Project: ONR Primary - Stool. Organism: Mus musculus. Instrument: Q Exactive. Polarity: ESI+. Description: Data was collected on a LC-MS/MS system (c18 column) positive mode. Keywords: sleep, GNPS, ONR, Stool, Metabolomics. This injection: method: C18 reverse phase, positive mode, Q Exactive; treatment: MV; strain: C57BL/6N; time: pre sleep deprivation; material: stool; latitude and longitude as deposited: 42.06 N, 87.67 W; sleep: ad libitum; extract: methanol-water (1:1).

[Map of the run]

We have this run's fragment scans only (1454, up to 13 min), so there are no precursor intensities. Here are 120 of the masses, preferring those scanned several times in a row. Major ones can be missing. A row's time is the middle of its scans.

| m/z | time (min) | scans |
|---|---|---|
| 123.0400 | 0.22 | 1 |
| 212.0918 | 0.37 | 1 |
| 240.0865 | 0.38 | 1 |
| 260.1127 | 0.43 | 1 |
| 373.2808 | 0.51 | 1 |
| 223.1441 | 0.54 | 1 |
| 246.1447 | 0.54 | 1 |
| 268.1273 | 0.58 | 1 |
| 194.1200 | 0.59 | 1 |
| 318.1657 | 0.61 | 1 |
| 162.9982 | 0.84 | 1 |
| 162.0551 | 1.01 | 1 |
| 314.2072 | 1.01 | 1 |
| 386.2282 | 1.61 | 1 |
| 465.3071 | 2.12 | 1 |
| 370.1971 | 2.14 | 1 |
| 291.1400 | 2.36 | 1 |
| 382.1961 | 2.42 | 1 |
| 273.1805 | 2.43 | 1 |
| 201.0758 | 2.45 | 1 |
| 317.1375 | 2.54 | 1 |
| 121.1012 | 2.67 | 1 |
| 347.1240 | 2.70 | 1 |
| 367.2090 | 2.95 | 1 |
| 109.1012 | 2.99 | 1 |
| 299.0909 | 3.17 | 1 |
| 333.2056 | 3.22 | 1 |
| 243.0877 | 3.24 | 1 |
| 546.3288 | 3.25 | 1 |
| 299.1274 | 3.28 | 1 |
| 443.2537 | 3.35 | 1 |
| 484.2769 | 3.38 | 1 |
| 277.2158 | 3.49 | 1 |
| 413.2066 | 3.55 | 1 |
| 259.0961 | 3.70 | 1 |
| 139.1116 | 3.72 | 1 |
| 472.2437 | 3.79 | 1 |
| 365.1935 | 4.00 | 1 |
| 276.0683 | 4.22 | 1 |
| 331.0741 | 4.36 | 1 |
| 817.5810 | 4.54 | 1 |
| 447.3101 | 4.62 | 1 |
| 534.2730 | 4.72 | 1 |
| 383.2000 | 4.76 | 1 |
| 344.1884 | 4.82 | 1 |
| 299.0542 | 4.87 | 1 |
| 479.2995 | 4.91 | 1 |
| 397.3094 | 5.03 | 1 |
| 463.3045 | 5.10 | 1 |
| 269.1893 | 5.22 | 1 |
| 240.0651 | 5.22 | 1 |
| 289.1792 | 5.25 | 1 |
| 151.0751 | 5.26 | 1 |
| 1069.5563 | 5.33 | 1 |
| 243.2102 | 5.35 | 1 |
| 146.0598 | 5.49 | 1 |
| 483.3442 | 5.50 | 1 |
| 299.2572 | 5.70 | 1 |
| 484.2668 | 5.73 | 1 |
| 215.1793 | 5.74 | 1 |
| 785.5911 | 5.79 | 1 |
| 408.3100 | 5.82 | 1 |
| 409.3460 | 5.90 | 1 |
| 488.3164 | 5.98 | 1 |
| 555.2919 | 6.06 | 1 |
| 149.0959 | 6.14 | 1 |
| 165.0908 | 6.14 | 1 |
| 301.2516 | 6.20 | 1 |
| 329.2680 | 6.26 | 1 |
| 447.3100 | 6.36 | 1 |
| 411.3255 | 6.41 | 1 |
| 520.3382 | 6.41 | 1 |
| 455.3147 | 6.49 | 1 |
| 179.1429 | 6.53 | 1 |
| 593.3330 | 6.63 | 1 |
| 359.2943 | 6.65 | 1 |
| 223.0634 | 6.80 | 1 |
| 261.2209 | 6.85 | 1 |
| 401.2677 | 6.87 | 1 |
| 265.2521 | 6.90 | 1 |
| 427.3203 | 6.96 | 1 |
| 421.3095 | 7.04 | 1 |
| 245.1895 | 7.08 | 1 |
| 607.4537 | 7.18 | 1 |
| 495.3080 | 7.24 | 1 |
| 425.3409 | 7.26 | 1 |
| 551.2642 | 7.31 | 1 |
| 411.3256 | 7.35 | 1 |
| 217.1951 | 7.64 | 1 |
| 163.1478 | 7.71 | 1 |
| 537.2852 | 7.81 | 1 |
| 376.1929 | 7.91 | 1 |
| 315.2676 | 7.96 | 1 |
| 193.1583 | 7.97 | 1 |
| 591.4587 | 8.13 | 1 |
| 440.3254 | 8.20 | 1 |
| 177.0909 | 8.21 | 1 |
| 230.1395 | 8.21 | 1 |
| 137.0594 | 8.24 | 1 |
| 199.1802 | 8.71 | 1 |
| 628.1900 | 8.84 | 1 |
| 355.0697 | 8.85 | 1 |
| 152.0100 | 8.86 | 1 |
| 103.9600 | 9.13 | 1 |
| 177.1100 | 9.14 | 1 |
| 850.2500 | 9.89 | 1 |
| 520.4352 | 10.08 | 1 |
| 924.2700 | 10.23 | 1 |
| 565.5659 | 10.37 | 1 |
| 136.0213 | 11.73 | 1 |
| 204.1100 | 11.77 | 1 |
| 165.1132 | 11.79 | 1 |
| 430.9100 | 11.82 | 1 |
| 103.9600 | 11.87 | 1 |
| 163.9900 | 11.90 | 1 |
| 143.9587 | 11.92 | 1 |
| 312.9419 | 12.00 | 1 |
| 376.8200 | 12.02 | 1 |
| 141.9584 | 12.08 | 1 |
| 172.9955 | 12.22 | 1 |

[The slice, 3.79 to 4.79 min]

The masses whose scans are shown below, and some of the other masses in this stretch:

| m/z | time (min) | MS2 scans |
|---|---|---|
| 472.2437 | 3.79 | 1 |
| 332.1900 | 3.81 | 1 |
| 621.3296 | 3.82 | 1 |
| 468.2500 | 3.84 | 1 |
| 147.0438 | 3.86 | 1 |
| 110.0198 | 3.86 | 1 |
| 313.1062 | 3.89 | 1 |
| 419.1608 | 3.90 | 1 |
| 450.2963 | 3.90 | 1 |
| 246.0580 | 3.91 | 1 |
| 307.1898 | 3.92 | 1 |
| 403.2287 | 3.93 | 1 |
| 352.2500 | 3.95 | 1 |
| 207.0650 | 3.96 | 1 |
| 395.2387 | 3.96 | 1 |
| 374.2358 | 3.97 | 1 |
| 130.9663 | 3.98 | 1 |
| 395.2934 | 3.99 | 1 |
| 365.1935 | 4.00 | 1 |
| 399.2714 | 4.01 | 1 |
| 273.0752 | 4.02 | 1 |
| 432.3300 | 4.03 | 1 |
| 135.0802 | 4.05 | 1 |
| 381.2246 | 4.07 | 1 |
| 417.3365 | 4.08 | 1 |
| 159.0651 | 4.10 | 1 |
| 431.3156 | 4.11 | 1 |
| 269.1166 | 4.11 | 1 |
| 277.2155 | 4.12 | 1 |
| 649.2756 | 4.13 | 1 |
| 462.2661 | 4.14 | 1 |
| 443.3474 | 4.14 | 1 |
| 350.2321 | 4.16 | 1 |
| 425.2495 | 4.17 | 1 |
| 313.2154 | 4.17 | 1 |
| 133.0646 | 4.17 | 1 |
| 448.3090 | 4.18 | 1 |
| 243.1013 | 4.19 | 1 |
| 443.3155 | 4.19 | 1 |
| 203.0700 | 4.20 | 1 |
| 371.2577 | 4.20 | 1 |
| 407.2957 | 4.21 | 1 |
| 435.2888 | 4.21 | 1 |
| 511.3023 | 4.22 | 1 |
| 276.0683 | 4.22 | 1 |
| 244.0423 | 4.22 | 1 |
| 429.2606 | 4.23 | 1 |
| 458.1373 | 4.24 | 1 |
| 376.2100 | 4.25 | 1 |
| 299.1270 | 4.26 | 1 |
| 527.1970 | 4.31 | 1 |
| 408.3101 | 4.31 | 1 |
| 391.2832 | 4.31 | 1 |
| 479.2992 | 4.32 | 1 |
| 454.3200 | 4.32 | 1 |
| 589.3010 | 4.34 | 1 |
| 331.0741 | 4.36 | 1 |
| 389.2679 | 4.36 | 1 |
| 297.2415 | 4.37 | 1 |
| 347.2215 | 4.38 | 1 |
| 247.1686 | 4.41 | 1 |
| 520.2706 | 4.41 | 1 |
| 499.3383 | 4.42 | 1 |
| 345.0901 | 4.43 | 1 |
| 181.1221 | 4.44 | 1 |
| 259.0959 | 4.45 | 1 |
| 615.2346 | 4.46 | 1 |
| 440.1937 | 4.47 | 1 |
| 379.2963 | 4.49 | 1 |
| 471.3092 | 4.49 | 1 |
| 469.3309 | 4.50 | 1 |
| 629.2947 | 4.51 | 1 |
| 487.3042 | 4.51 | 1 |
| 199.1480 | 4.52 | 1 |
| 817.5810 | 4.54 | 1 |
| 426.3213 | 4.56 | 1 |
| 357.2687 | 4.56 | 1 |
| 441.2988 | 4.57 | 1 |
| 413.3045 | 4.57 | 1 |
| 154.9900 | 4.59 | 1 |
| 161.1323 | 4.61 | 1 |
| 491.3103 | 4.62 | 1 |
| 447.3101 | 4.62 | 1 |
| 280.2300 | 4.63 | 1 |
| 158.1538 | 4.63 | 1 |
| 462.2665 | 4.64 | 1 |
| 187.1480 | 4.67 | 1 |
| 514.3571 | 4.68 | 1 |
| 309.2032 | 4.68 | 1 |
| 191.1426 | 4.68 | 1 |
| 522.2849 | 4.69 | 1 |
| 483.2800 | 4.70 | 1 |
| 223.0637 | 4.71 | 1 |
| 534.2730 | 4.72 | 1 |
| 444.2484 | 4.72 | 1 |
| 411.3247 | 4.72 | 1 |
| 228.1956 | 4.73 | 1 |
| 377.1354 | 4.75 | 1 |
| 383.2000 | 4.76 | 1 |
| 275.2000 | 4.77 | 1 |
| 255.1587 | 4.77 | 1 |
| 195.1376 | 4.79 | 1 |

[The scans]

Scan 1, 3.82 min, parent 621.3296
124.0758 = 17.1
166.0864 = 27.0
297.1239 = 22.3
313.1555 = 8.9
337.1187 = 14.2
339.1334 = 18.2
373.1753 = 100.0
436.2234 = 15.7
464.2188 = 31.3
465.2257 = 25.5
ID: Tentative composition C34H45N4O7+. A better scan would help confirm this.
Peak assignments:
- m/z 465.2257 C28H33O6+ loss of C6H12N4O
- m/z 464.2188 C26H30N3O5+ loss of C8H15NO2
- m/z 436.2234 C25H30N3O4+ loss of C9H15NO3
- m/z 373.1753 C20H25N2O5+
- m/z 339.1334 C19H19N2O4+
- m/z 337.1187 C19H17N2O4+
- m/z 313.1555 C18H21N2O3+
- m/z 297.1239 C17H17N2O3+
- m/z 166.0864 C9H12NO2+
- m/z 124.0758 C7H10NO+

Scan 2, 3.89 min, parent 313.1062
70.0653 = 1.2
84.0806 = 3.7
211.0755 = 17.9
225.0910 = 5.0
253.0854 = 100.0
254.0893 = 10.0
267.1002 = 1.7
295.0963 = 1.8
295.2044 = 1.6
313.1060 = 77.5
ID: Tentative composition C18H17O5+.
Candidates for C18H16O5 [M+H]+, with the chance of each:
- 0.26 Combretastatin D-1, O=C1CCc2ccc(O)c(c2)Oc2ccc(cc2)C2OC2CO1
- 0.04 O=C1CCc2ccc(O)c(c2)Oc2cccc(c2)C2OC2CO1
- 0.70 none of these
Peak assignments:
- m/z 313.1060 C18H17O5+ (precursor)
- m/z 253.0854 C16H13O3+ loss of C2H4O2
- m/z 225.0910 C15H13O2+ loss of C3H4O3
- m/z 211.0755 C14H11O2+ loss of C4H6O3

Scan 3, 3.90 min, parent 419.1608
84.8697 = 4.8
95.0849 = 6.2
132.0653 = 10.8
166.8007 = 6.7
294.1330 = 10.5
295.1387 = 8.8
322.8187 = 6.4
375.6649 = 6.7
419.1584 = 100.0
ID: Likely formula C19H28N2O5S ([M+Na]+, ion C19H28N2NaO5S+). A better scan would help confirm this.
Candidates for C19H28N2O5S [M+Na]+, with the chance of each:
- 0.17 CC(C)(CO)C(O)C(=O)NCCC(=O)NCCSC(=O)Cc1ccccc1 (in silico)
- 0.83 none of these
Peak assignments:
- m/z 419.1584 C19H28N2NaO5S+ (precursor)
- m/z 294.1330 C15H20NO5+ loss of C4H8NNaS
- m/z 132.0653 C5H10NO3+
- m/z 95.0849 C7H11+

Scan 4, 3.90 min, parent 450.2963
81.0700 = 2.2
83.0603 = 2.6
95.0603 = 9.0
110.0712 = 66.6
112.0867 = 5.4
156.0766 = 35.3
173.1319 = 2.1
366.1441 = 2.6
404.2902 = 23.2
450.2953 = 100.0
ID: Likely formula C24H39N3O5 ([M+H]+, ion C24H40N3O5+). Class: Carboxylic acids and derivatives.
Peak assignments:
- m/z 450.2953 C24H40N3O5+ (precursor)
- m/z 404.2902 C23H38N3O3+ loss of CH2O2
- m/z 156.0766 C6H10N3O2+
- m/z 112.0867 C5H10N3+
- m/z 110.0712 C5H8N3+
- m/z 95.0603 C5H7N2+

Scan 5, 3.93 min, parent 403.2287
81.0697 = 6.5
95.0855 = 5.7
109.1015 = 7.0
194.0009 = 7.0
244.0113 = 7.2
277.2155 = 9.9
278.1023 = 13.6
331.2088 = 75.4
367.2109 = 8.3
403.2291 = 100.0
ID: Likely formula C18H36O8 ([M+Na]+, ion C18H36NaO8+). A better scan would help confirm this.
Candidates for C18H36O8 [M+Na]+, with the chance of each:
- 0.27 CCC(C)COCCOCCOCCOCCOCCOCCC(=O)O
- 0.24 CCCCCOCCOCCOCCOCCOCCOCCC(=O)O
- 0.49 none of these
Peak assignments:
- m/z 403.2291 C18H36NaO8+ (precursor)
- m/z 331.2088 C15H32NaO6+ loss of C3H4O2
- m/z 109.1015 C8H13+
- m/z 95.0855 C7H11+
- m/z 81.0697 C6H9+

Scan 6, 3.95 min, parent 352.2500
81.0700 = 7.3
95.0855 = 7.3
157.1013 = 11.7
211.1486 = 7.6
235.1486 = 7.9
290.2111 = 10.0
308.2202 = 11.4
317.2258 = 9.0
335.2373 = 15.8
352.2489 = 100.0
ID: Tentative composition C20H34NO4+.
Peak assignments:
- m/z 352.2489 C20H34NO4+ (precursor)
- m/z 290.2111 C18H28NO2+ loss of C2H6O2
- m/z 235.1486 C18H19+
- m/z 157.1013 C12H13+
- m/z 95.0855 C7H11+
- m/z 81.0700 C6H9+

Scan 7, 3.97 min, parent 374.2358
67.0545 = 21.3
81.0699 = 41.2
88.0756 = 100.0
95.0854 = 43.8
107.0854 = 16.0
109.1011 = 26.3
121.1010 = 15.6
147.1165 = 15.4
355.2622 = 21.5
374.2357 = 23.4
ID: Candidate ion formulas, none certain: C19H36NO4S+ 0.71. The first would be C19H35NO4S as [M+H]+. Under C19H36NO4S+: peaks explained: 147.1165 C11H15+, 121.1010 C9H13+, 109.1011 C8H13+, 107.0854 C8H11+, 95.0854 C7H11+, 88.0756 C4H10NO+, 81.0699 C6H9+, 67.0545 C5H7+.

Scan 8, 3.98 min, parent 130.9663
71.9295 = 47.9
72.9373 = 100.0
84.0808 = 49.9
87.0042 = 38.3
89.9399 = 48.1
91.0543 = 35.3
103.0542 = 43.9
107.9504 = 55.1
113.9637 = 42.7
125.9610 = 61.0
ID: Reads as inorganic or metal-containing ion.

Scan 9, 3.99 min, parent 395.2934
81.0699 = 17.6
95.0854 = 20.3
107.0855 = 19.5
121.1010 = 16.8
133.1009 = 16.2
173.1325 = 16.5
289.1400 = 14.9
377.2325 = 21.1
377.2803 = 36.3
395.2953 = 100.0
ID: Tentative composition C27H39O2+.
Peak assignments:
- m/z 395.2953 C27H39O2+ (precursor)
- m/z 173.1325 C13H17+
- m/z 133.1009 C10H13+
- m/z 121.1010 C9H13+
- m/z 107.0855 C8H11+
- m/z 95.0854 C7H11+
- m/z 81.0699 C6H9+

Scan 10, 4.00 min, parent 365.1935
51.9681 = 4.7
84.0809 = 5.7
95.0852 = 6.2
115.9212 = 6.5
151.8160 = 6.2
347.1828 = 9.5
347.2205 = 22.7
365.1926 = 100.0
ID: Neutral losses: H2O to 347.1828. By mass alone: 95.0852 C7H11+, 84.0809 C5H10N+. Possible markers: 84.0809 (lysine or pipecolate immonium).

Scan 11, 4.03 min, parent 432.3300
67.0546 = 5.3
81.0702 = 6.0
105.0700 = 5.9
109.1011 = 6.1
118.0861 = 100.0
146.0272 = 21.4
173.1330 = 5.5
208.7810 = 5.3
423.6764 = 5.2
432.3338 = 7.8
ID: By mass alone: 173.1330 C13H17+, 118.0861 C5H12NO2+, 109.1011 C8H13+, 105.0700 C8H9+, 81.0702 C6H9+, 67.0546 C5H7+. Candidate ion formulas, none certain: C23H46NO6+ 0.16.

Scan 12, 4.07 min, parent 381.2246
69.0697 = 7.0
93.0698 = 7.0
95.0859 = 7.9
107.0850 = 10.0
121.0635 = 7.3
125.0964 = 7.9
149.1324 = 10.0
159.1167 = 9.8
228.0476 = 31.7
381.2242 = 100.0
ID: Tentative composition C19H34NaO6+. Another ion of the same compound would help confirm this.
Peak assignments:
- m/z 381.2242 C19H34NaO6+ (precursor)
- m/z 159.1167 C12H15+
- m/z 149.1324 C11H17+
- m/z 125.0964 C8H13O+
- m/z 107.0850 C8H11+
- m/z 95.0859 C7H11+
- m/z 93.0698 C7H9+
- m/z 69.0697 C5H9+

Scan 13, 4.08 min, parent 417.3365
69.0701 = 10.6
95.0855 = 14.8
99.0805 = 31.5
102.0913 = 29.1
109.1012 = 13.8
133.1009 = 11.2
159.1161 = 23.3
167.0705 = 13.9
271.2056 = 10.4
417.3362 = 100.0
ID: Tentative composition C27H45O3+.
Candidates for C27H44O3 [M+H]+, with the chance of each:
- 0.13 epoxy-7alpha-hydroxycholesterol, CC(CCC1OC1(C)C)C1CCC2C3C(O)C=C4CC(O)CCC4(C)C3CCC12C
- 0.12 Calcitriol, C=C1C(=CC=C2CCCC3(C)C2CCC3C(C)CCCC(C)(C)O)CC(O)CC1O
- 0.11 Secalciferol, C=C1CCC(O)CC1=CC=C1CCCC2(C)C1CCC2C(C)CCC(O)C(C)(C)O
- 0.03 CCOC(=O)CCCC(C)C1CCC2C3CC=C4CC(O)CCC4(C)C3CCC12C
- 0.61 none of these
Peak assignments:
- m/z 417.3362 C27H45O3+ (precursor)
- m/z 271.2056 C19H27O+ loss of C8H18O2
- m/z 167.0705 C9H11O3+
- m/z 159.1161 C12H15+
- m/z 133.1009 C10H13+
- m/z 109.1012 C8H13+
- m/z 99.0805 C6H11O+
- m/z 95.0855 C7H11+
- m/z 69.0701 C5H9+

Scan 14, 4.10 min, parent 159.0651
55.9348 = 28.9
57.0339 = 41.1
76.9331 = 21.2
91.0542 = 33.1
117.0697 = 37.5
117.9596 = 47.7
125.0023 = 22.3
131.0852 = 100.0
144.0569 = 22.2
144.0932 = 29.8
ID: Tentative composition C7H11O4+. A better scan would help confirm this.

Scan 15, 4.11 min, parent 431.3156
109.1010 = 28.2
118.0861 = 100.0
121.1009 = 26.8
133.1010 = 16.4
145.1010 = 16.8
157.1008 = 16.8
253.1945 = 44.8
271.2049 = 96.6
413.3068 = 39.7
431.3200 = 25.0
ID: Tentative composition C27H43O4+. A better scan would help confirm this.
Peak assignments:
- m/z 431.3200 C27H43O4+ (precursor)
- m/z 271.2049 C19H27O+ loss of C8H16O3
- m/z 253.1945 C19H25+ loss of C8H18O4
- m/z 157.1008 C12H13+
- m/z 145.1010 C11H13+
- m/z 133.1010 C10H13+
- m/z 121.1009 C9H13+
- m/z 109.1010 C8H13+

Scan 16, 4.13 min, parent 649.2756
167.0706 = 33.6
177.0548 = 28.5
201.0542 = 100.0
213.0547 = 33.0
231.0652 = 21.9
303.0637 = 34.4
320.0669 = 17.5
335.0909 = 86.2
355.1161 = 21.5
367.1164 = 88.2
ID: Likely formula C35H40N2O10 ([M+H]+, ion C35H41N2O10+).
Candidates for C35H40N2O10 [M+H]+, with the chance of each:
- 0.10 COc1cc(C=CC(=O)NCCCCNC(=O)C=Cc2cc(OC)c3c(c2)C(CO)C(c2cc(OC)c(O)c(OC)c2)O3)ccc1O (in silico)
- 0.90 none of these
Peak assignments:
- m/z 367.1164 C21H19O6+
- m/z 355.1161 C20H19O6+
- m/z 335.0909 C20H15O5+
- m/z 320.0669 C19H12O5+•
- m/z 231.0652 C13H11O4+
- m/z 213.0547 C13H9O3+
- m/z 201.0542 C12H9O3+
- m/z 177.0548 C10H9O3+
- m/z 167.0706 C9H11O3+

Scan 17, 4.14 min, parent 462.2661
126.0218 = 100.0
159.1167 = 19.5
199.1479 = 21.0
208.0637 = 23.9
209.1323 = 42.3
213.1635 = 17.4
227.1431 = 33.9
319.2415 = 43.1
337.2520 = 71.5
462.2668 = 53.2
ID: Tentative composition C26H40NO4S+.
Peak assignments:
- m/z 462.2668 C26H40NO4S+ (precursor)
- m/z 337.2520 C24H33O+ loss of C2H7NO3S
- m/z 319.2415 C24H31+
- m/z 227.1431 C16H19O+
- m/z 213.1635 C16H21+
- m/z 209.1323 C16H17+
- m/z 208.0637 C7H14NO4S+
- m/z 199.1479 C15H19+
- m/z 159.1167 C12H15+
- m/z 126.0218 C2H8NO3S+

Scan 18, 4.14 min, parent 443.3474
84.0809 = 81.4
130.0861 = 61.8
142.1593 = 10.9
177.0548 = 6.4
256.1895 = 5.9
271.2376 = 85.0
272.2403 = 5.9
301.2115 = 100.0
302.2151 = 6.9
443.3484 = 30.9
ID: Likely formula C24H46N2O5 ([M+H]+, ion C24H47N2O5+). Class: Carboxylic acids and derivatives.
Peak assignments:
- m/z 443.3484 C24H47N2O5+ (precursor)
- m/z 301.2115 C15H29N2O4+ loss of C9H18O
- m/z 271.2376 C15H31N2O2+ loss of C9H16O3
- m/z 256.1895 C14H26NO3+ loss of C10H21NO2
- m/z 177.0548 C10H9O3+
- m/z 142.1593 C9H20N+
- m/z 130.0861 C6H12NO2+
- m/z 84.0809 C5H10N+

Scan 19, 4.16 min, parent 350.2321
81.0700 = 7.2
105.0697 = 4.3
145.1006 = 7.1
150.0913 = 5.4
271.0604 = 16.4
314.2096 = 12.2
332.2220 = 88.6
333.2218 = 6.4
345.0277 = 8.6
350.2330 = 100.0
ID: Likely formula C20H31NO4 ([M+H]+, ion C20H32NO4+).
Peak assignments:
- m/z 350.2330 C20H32NO4+ (precursor)
- m/z 332.2220 C20H30NO3+ loss of H2O
- m/z 150.0913 C9H12NO+
- m/z 145.1006 C11H13+
- m/z 105.0697 C8H9+
- m/z 81.0700 C6H9+

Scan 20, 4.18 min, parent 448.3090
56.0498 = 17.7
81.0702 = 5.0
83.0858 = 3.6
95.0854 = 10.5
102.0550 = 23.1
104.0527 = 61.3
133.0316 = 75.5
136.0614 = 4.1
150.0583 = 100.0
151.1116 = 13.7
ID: Candidate ion formulas, none certain: C23H46NO5S+ 0.67. The first would be C23H45NO5S as [M+H]+. Under C23H46NO5S+: peaks explained: 151.1116 C10H15O+, 150.0583 C5H12NO2S+, 133.0316 C5H9O2S+, 104.0527 C4H10NS+, 102.0550 C4H8NO2+, 95.0854 C7H11+, 81.0702 C6H9+, 56.0498 C3H6N+.

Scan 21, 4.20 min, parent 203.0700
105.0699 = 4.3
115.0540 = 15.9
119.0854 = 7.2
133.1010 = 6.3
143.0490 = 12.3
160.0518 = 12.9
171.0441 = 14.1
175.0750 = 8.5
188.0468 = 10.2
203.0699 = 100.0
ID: Composition C12H11O3+; not identified further.
Peak assignments:
- m/z 203.0699 C12H11O3+ (precursor)
- m/z 188.0468 C11H8O3+•
- m/z 175.0750 C11H11O2+ loss of CO
- m/z 171.0441 C11H7O2+ loss of CH4O
- m/z 160.0518 C10H8O2+•
- m/z 143.0490 C10H7O+ loss of C2H4O2
- m/z 119.0854 C9H11+ loss of C3O3
- m/z 115.0540 C9H7+ loss of C3H4O3
- m/z 105.0699 C8H9+ loss of C4H2O3

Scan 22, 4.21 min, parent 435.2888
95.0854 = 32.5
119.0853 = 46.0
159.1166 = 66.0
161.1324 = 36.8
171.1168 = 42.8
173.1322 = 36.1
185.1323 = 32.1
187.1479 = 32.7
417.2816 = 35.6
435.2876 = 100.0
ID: Composition C29H39O3+; not identified further.
Peak assignments:
- m/z 435.2876 C29H39O3+ (precursor)
- m/z 187.1479 C14H19+
- m/z 185.1323 C14H17+
- m/z 173.1322 C13H17+
- m/z 171.1168 C13H15+
- m/z 161.1324 C12H17+
- m/z 159.1166 C12H15+
- m/z 119.0853 C9H11+
- m/z 95.0854 C7H11+

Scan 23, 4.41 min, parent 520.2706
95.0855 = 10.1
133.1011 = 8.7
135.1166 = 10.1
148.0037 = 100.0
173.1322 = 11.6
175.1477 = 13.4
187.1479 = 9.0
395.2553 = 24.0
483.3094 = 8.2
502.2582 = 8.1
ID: Likely formula C26H43NO6S ([M+Na]+, ion C26H43NNaO6S+). Class: Steroids and steroid derivatives.
Peak assignments:
- m/z 502.2582 C26H41NNaO5S+ loss of H2O
- m/z 395.2553 C24H36NaO3+ loss of C2H7NO3S
- m/z 187.1479 C14H19+
- m/z 175.1477 C13H19+
- m/z 173.1322 C13H17+
- m/z 135.1166 C10H15+
- m/z 133.1011 C10H13+
- m/z 95.0855 C7H11+

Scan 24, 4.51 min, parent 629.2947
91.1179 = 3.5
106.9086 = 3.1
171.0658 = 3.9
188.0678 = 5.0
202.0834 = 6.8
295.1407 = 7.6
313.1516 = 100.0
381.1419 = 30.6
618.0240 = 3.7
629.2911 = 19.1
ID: Likely formula C33H42N4O7 ([M+Na]+, ion C33H42N4NaO7+). Class: Tetrapyrroles and derivatives.
Peak assignments:
- m/z 629.2911 C33H42N4NaO7+ (precursor)
- m/z 381.1419 C19H22N2NaO5+
- m/z 202.0834 C10H13NNaO2+
- m/z 188.0678 C9H11NNaO2+

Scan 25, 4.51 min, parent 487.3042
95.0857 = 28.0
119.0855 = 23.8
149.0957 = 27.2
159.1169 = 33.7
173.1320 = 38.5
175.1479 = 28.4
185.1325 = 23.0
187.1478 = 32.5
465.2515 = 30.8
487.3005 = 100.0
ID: Candidate ion formulas, none certain: C29H43O6+ 0.88. Under C29H43O6+: assigned product ions: 187.1478 C14H19+, 185.1325 C14H17+, 175.1479 C13H19+, 173.1320 C13H17+, 159.1169 C12H15+, 149.0957 C10H13O+, 119.0855 C9H11+, 95.0857 C7H11+. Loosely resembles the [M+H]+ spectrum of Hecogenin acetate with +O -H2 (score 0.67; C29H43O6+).

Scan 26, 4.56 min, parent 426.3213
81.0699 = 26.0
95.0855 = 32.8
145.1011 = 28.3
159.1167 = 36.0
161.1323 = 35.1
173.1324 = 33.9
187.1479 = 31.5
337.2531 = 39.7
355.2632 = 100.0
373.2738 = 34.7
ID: Likely Muricholic acid, CC(CCC(=O)O)C1CCC2C3C(O)C(O)C4CC(O)CCC4(C)C3CCC12C (C24H40O5, [M+NH4]+). Class: Steroids and steroid derivatives.
Candidates for C24H40O5 [M+NH4]+, with the chance of each:
- 0.72 Muricholic acid, CC(CCC(=O)O)C1CCC2C3C(O)C(O)C4CC(O)CCC4(C)C3CCC12C
- 0.05 CC(CCC(=O)O)C1CCC2C3C(O)CC4CC(O)CCC4(C)C3C(O)CC12C
- 0.23 none of these
Peak assignments:
- m/z 373.2738 C24H37O3+ loss of 2 H2O + NH3
- m/z 355.2632 C24H35O2+
- m/z 337.2531 C24H33O+
- m/z 187.1479 C14H19+
- m/z 173.1324 C13H17+
- m/z 161.1323 C12H17+
- m/z 159.1167 C12H15+
- m/z 145.1011 C11H13+
- m/z 95.0855 C7H11+
- m/z 81.0699 C6H9+

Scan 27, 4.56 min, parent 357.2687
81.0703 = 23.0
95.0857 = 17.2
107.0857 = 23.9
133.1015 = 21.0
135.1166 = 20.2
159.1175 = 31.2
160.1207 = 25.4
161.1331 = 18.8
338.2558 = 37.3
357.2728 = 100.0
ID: By mass alone: 135.1166 C10H15+, 133.1015 C10H13+, 107.0857 C8H11+, 95.0857 C7H11+, 81.0703 C6H9+.

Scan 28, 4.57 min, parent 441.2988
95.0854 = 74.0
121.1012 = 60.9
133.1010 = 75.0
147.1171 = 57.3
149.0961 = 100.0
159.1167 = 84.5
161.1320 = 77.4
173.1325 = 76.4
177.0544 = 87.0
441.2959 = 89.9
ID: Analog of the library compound (COC(=O)C1(C)CCC2(C)CCC3(C)C(=C2C1)CC(=O)C1C2(C)CCC(=O)C(C)(C)C2CCC13C); mass difference -42.0470, -C3H6. So [M+H]+ of C28H40O4. Treat the relationship as a lead only.
Peak assignments:
- m/z 441.2959 C28H41O4+ (precursor)
- m/z 173.1325 C13H17+
- m/z 161.1320 C12H17+
- m/z 159.1167 C12H15+
- m/z 149.0961 C10H13O+
- m/z 147.1171 C11H15+
- m/z 133.1010 C10H13+
- m/z 121.1012 C9H13+
- m/z 95.0854 C7H11+

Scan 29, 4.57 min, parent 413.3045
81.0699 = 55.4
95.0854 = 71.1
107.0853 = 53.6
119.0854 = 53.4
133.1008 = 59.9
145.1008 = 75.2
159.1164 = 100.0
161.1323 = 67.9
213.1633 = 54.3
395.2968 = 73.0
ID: By mass alone: 161.1323 C12H17+, 159.1164 C12H15+, 145.1008 C11H13+, 133.1008 C10H13+, 119.0854 C9H11+, 107.0853 C8H11+, 95.0854 C7H11+, 81.0699 C6H9+.

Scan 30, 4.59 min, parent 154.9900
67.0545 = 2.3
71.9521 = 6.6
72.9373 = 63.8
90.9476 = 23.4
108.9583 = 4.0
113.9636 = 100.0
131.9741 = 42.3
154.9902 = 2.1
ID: Reads as inorganic or metal-containing ion.

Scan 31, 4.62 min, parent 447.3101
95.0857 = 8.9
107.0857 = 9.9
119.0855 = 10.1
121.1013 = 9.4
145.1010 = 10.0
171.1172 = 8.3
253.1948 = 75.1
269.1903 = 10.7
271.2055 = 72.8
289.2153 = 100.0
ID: Likely formula C27H42O5 ([M+H]+, ion C27H43O5+). Class: Steroids and steroid derivatives.
Peak assignments:
- m/z 289.2153 C19H29O2+ loss of C8H14O3
- m/z 271.2055 C19H27O+ loss of C8H16O4
- m/z 269.1903 C19H25O+ loss of C8H18O4
- m/z 253.1948 C19H25+ loss of C8H18O5
- m/z 171.1172 C13H15+
- m/z 145.1010 C11H13+
- m/z 121.1013 C9H13+
- m/z 119.0855 C9H11+
- m/z 107.0857 C8H11+
- m/z 95.0857 C7H11+

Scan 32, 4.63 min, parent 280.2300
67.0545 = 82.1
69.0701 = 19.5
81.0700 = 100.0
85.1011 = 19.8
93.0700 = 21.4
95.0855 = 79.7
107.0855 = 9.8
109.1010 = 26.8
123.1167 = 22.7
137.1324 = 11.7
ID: By mass alone: 69.0701 C5H9+, 67.0545 C5H7+.

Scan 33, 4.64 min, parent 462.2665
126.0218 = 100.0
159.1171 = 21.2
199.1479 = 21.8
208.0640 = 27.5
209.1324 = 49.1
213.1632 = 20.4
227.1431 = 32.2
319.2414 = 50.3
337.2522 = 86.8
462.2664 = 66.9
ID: Tentative composition C26H40NO4S+.
Peak assignments:
- m/z 462.2664 C26H40NO4S+ (precursor)
- m/z 337.2522 C24H33O+ loss of C2H7NO3S
- m/z 319.2414 C24H31+
- m/z 227.1431 C16H19O+
- m/z 213.1632 C16H21+
- m/z 209.1324 C16H17+
- m/z 208.0640 C7H14NO4S+
- m/z 199.1479 C15H19+
- m/z 159.1171 C12H15+
- m/z 126.0218 C2H8NO3S+

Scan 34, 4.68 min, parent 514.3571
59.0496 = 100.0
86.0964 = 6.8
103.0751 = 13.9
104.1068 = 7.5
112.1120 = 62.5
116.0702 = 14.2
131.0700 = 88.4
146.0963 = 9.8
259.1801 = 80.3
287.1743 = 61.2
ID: Tentative composition C24H52NO10+.
Peak assignments:
- m/z 131.0700 C6H11O3+
- m/z 103.0751 C5H11O2+
- m/z 59.0496 C3H7O+

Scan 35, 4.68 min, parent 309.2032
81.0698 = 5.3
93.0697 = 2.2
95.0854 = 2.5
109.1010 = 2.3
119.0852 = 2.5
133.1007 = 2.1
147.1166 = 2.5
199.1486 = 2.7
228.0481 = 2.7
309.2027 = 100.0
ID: Tentative composition C16H30NaO4+. A better scan would help confirm this.
Peak assignments:
- m/z 309.2027 C16H30NaO4+ (precursor)
- m/z 199.1486 C15H19+
- m/z 147.1166 C11H15+
- m/z 133.1007 C10H13+
- m/z 119.0852 C9H11+
- m/z 109.1010 C8H13+
- m/z 95.0854 C7H11+
- m/z 93.0697 C7H9+
- m/z 81.0698 C6H9+

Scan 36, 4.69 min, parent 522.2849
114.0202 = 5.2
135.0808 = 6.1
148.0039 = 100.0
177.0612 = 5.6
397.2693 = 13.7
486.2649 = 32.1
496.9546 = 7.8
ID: Likely formula C26H45NO6S ([M+Na]+, ion C26H45NNaO6S+). Class: Steroids and steroid derivatives.
Peak assignments:
- m/z 148.0039 C2H7NNaO3S+
- m/z 135.0808 C9H11O+

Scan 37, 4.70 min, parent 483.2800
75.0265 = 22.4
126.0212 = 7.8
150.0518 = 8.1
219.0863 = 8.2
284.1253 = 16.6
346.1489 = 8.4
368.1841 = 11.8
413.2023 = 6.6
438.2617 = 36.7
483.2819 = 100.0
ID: Unknown.

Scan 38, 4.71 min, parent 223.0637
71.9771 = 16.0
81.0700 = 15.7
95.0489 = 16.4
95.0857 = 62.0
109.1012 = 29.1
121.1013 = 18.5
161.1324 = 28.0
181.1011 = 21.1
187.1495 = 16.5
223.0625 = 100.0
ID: Reads as inorganic or metal-containing ion. A better scan would help confirm this.

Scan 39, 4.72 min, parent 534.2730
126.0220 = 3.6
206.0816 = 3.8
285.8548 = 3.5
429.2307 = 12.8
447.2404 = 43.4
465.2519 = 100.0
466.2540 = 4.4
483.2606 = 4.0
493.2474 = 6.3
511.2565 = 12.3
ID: Candidate ion formulas, none certain: C25H44NO9S+ 0.19.

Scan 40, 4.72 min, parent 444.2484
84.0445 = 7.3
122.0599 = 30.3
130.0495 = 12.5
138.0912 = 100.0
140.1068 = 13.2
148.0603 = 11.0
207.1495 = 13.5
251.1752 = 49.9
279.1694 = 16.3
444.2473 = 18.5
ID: Candidate ion formulas, none certain: C24H34N3O5+ 0.75. The first would be C24H33N3O5 as [M+H]+. Under C24H34N3O5+: peaks explained: 279.1694 C15H23N2O3+, 251.1752 C14H23N2O2+, 207.1495 C12H19N2O+, 148.0603 C5H10NO4+, 140.1068 C8H14NO+, 138.0912 C8H12NO+, 130.0495 C5H8NO3+, 122.0599 C7H8NO+, 84.0445 C4H6NO+.

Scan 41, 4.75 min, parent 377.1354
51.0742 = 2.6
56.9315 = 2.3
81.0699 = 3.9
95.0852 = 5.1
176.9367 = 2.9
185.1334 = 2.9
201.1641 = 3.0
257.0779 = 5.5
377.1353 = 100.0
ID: [M+Na]+ of C21H22O5; best candidate, uncertain: isoxanthohumol, COc1cc(O)c(CC=C(C)C)c2c1C(=O)CC(c1ccc(O)cc1)O2.
Candidates for C21H22O5 [M+Na]+, with the chance of each:
- 0.55 isoxanthohumol, COc1cc(O)c(CC=C(C)C)c2c1C(=O)CC(c1ccc(O)cc1)O2
- 0.08 COc1cc(O)c(C(C)=C(C)C)c2c1C(=O)CC(c1ccc(O)cc1)O2
- 0.06 6-Methyl-8-prenylnaringenin, CC(C)=CCc1c(O)c(C)c(O)c2c1OC(c1ccc(O)cc1)CC2=O
- 0.06 Mundulea flavanone B, COc1cc(O)c2c(c1CC=C(C)C)OC(c1ccc(O)cc1)CC2=O
- 0.25 none of these
Peak assignments:
- m/z 377.1353 C21H22NaO5+ (precursor)
- m/z 257.0779 C13H14NaO4+ loss of C8H8O
- m/z 95.0852 C7H11+
- m/z 81.0699 C6H9+

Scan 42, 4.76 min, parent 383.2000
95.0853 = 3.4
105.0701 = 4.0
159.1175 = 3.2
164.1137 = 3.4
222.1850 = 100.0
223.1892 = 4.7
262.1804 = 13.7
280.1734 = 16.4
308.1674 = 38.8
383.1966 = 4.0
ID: Neutral losses: C2H5NO2 to 308.1674. Candidate ion formulas, none certain: C19H31N2O4S+ 0.08.

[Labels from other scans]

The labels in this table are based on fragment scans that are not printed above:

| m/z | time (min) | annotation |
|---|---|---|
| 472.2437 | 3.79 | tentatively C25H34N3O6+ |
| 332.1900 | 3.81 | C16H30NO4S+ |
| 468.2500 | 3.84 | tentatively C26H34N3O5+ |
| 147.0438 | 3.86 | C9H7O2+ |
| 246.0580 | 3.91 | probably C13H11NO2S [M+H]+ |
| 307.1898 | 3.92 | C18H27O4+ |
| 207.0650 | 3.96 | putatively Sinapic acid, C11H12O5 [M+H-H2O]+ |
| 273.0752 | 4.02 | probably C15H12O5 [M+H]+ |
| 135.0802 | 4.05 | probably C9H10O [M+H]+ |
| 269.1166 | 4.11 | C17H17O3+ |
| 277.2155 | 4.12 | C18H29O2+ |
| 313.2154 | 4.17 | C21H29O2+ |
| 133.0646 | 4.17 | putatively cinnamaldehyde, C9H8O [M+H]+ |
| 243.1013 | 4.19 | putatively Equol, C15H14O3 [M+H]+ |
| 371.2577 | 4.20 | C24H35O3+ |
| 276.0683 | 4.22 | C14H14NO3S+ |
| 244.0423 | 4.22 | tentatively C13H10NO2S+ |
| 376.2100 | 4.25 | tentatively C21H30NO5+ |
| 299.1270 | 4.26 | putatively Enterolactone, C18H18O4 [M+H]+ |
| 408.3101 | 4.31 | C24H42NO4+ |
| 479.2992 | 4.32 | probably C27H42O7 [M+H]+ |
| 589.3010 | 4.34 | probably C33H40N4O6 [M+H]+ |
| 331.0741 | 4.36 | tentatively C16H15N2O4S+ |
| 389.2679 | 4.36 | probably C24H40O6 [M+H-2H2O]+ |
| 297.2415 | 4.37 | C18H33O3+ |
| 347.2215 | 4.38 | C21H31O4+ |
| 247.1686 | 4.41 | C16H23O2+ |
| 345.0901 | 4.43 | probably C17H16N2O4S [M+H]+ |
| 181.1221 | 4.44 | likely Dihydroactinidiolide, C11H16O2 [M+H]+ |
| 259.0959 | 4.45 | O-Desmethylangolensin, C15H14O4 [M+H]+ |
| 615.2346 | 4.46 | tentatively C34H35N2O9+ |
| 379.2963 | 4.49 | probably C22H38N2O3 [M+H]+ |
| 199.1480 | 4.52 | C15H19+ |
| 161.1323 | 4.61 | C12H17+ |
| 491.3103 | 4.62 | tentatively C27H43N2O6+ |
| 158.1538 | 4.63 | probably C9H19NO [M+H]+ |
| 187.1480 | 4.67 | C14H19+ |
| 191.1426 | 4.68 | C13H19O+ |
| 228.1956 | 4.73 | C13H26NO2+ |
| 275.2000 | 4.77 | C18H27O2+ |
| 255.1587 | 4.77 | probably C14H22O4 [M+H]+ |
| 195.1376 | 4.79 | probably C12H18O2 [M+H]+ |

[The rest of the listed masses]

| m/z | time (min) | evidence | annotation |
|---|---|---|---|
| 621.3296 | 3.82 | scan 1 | tentatively C34H45N4O7+ |
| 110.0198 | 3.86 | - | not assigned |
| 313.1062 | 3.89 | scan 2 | tentatively C18H17O5+ |
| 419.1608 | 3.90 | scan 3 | probably C19H28N2O5S [M+Na]+ |
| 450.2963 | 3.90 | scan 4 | probably C24H39N3O5 [M+H]+ |
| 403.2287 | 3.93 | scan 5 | probably C18H36O8 [M+Na]+ |
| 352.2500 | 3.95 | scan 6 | tentatively C20H34NO4+ |
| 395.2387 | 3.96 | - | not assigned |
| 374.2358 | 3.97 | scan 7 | not assigned |
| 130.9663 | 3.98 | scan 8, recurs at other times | probably an inorganic or metal-containing ion (perhaps background, or a peak's tail) |
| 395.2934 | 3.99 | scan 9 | tentatively C27H39O2+ |
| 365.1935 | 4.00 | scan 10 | not assigned |
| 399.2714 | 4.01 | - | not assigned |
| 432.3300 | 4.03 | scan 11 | not assigned |
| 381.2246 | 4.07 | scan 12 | tentatively C19H34NaO6+ |
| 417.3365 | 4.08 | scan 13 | tentatively C27H45O3+ |
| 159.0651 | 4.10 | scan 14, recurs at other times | tentatively C7H11O4+ (perhaps background, or a peak's tail) |
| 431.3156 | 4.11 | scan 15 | tentatively C27H43O4+ |
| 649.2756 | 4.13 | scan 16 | probably C35H40N2O10 [M+H]+ |
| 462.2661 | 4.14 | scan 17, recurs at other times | tentatively C26H40NO4S+ (perhaps background, or a peak's tail) |
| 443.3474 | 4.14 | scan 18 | probably C24H46N2O5 [M+H]+ |
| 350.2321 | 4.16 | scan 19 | probably C20H31NO4 [M+H]+ |
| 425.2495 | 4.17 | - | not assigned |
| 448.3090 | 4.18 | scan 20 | not assigned |
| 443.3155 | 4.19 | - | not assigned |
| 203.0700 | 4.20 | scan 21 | C12H11O3+ |
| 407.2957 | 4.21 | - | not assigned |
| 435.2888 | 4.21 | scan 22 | C29H39O3+ |
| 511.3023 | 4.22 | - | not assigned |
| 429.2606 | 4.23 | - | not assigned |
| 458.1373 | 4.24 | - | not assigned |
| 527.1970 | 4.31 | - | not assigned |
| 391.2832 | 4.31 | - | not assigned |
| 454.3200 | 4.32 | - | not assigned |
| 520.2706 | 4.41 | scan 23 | probably C26H43NO6S [M+Na]+ |
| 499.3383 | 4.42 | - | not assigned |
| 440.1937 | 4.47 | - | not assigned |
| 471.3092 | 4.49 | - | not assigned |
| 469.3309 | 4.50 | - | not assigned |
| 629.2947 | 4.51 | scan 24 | probably C33H42N4O7 [M+Na]+ |
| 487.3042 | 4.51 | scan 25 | not assigned |
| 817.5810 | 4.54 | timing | probably [2M+H]+ of the molecule that gives 426.3213 (likely Muricholic acid) |
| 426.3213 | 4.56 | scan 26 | likely Muricholic acid, C24H40O5 [M+NH4]+ |
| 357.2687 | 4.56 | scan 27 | not assigned |
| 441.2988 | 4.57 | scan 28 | probably C28H40O4 [M+H]+ |
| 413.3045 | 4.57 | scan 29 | not assigned |
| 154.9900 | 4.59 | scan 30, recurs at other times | probably an inorganic or metal-containing ion (perhaps background, or a peak's tail) |
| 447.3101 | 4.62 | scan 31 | probably C27H42O5 [M+H]+ |
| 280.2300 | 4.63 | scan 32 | not assigned |
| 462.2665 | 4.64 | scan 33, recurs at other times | tentatively C26H40NO4S+ (perhaps background, or a peak's tail) |
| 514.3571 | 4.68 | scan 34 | tentatively C24H52NO10+ |
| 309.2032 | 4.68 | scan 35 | tentatively C16H30NaO4+ |
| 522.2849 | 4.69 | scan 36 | probably C26H45NO6S [M+Na]+ |
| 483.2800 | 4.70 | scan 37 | not assigned |
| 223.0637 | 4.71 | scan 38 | probably an inorganic or metal-containing ion |
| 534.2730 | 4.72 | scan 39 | not assigned |
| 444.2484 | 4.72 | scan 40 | not assigned |
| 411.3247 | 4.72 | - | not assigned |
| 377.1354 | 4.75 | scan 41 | tentatively isoxanthohumol, C21H22O5 [M+Na]+ |
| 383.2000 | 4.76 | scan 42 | not assigned |

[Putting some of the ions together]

- At 4.56 min, 2 masses probably come from one molecule, likely Muricholic acid (C24H40O5): 426.3213 [M+NH4]+ and 817.5810 [2M+H]+.